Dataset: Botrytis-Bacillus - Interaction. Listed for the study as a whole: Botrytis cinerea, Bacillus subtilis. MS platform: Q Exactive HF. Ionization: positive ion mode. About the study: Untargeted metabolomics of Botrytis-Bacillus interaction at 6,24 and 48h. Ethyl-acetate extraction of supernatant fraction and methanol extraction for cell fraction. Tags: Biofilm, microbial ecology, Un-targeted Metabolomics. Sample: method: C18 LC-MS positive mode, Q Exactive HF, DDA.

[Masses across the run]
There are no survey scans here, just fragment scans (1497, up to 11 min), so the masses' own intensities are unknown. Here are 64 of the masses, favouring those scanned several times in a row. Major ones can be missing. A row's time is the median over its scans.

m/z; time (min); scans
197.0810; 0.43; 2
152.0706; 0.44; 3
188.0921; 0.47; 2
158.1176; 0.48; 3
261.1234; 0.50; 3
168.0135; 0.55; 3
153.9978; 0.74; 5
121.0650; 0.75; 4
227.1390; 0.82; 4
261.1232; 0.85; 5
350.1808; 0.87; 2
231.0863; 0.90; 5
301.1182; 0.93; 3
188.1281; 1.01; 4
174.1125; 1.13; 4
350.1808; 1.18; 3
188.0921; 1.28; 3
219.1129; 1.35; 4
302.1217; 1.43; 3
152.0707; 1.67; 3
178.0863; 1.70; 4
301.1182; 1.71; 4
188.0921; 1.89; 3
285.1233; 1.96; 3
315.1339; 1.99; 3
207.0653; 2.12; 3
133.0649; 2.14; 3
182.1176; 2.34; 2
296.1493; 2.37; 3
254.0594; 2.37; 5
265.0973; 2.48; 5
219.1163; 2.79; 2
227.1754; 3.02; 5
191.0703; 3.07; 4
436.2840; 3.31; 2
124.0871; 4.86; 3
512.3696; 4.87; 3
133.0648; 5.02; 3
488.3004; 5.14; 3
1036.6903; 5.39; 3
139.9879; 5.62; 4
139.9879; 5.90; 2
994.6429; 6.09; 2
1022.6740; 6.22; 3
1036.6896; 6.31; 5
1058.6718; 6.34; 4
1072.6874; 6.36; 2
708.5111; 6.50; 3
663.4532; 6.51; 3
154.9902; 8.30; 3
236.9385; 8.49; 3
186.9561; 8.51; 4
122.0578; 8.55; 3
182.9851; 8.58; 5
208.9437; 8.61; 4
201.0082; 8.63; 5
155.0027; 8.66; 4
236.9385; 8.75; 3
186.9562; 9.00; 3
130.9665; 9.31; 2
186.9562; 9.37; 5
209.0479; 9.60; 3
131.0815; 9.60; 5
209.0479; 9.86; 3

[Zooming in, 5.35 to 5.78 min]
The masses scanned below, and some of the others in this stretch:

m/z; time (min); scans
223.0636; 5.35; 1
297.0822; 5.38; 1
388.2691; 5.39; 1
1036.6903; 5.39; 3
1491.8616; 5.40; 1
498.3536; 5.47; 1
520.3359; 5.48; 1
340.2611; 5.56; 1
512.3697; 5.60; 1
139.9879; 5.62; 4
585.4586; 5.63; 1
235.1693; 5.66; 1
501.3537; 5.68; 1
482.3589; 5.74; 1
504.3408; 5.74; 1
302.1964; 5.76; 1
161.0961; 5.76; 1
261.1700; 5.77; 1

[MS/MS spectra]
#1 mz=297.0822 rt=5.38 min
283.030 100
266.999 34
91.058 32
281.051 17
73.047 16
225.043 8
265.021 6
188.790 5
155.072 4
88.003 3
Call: Probably not a sample metabolite as such: iron adduct ion, FeC10H25O4S+. (p = 0.68)

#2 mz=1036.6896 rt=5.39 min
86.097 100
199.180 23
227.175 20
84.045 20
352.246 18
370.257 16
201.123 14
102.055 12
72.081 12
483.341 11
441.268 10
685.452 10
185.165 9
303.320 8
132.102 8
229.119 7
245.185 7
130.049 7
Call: Ion C53H94N7O13+, likely [M+H]+ of C53H93N7O13; structure open. (p = 0.98).
Fragment ions: 72.081 C4H10N+; 84.045 C4H6NO+; 86.097 C5H12N+; 102.055 C4H8NO2+; 130.049 C5H8NO3+; 132.102 C6H14NO2+; 185.165 C10H21N2O+; 201.123 C9H17N2O3+; 229.119 C10H17N2O4+; 441.268 C16H37N6O8+

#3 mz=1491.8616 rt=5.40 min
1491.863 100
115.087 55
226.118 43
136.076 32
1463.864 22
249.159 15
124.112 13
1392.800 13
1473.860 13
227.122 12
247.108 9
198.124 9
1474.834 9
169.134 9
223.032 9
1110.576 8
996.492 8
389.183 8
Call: Best ion formula, uncertain: C75H117N12O19+. The selected precursor is its M+2 isotope peak. (p = 0.73)

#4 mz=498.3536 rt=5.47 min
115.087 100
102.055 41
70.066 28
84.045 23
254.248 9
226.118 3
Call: Best ion formula, uncertain: C26H48N3O6+. (p = 0.82).
Fragment ions: 70.066 C4H8N+; 84.045 C4H6NO+; 102.055 C4H8NO2+; 115.087 C5H11N2O+; 254.248 C16H32NO+

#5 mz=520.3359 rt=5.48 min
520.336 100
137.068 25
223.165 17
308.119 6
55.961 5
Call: Ion C26H47N3NaO6+, likely [M+Na]+ of C26H47N3O6; structure open. A better scan would help confirm this. (p = 0.70).
Fragment ions: 137.068 C5H10N2NaO+; 223.165 C9H23N2O4+; 520.336 C26H47N3NaO6+ precursor

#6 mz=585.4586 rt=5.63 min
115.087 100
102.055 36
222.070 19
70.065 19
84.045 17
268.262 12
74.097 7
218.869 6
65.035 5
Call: Small ions: 115.087 C5H11N2O+, 102.055 C4H8NO2+, 84.045 C4H6NO+, 74.097 C4H12N+, 70.065 C4H8N+. Commonly read as 84.045 (glutamate or glutamine fragment), 70.065 (proline immonium), though other structures fit. Candidate ion formulas, none certain: C31H61N4O6+, score 0.22. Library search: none.

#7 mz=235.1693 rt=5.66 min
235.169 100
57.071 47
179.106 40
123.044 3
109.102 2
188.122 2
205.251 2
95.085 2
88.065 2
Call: Likely 3,5-Ditert-butyl-4-hydroxybenzaldehyde, CC(C)(C)c1cc(C=O)cc(C(C)(C)C)c1O (C15H22O2, [M+H]+). (p = 0.88).
Ranked candidates for C15H22O2 [M+H]+: 3,5-Ditert-butyl-4-hydroxybenzaldehyde, CC(C)(C)c1cc(C=O)cc(C(C)(C)C)c1O: 0.88; 3,5-Di-tert-butylsalicylaldehyde, CC(C)(C)c1cc(C=O)c(O)c(C(C)(C)C)c1: 0.06; not listed: 0.06
Fragment ions: 57.071 C4H9+ (*C(C)(C)C); 109.102 C8H13+; 123.044 C7H7O2+; 179.106 C11H15O2+ (*c1cc(C=O)cc(C(C)(C)C)c1O); 235.169 C15H23O2+ precursor

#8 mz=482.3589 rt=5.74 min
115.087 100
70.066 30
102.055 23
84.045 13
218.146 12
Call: Best ion formula, uncertain: C26H48N3O5+. (p = 0.81).
Fragment ions: 70.066 C4H8N+; 84.045 C4H6NO+; 102.055 C4H8NO2+; 115.087 C5H11N2O+

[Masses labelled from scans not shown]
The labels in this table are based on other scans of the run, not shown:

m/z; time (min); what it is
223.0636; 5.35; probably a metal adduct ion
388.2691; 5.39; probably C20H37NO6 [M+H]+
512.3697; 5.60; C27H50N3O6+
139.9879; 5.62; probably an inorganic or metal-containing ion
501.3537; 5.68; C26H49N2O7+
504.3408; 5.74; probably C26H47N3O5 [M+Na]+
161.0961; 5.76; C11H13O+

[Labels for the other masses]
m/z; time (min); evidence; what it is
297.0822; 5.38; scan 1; probably an iron adduct ion
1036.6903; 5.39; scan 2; probably C53H93N7O13 [M+H]+
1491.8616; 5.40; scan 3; perhaps an isotope peak of C75H117N12O19+
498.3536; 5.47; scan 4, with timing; probably [M+H]+ of the molecule that gives 520.3359 (C26H47N3O6)
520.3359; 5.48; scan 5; probably C26H47N3O6 [M+Na]+
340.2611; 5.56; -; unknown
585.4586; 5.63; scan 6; unknown
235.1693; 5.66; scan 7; likely 3,5-Ditert-butyl-4-hydroxybenzaldehyde, C15H22O2 [M+H]+, usually a lab contaminant
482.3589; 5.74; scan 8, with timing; probably [M+H]+ of the molecule that gives 504.3408 (C26H47N3O5)
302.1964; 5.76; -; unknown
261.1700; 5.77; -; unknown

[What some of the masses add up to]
- At 5.48 min, 2 masses probably come from one molecule, C26H47N3O6: 520.3359 [M+Na]+ and 498.3536 [M+H]+.
- At 5.74 min, 2 masses probably come from one molecule, C26H47N3O5: 504.3408 [M+Na]+ and 482.3589 [M+H]+.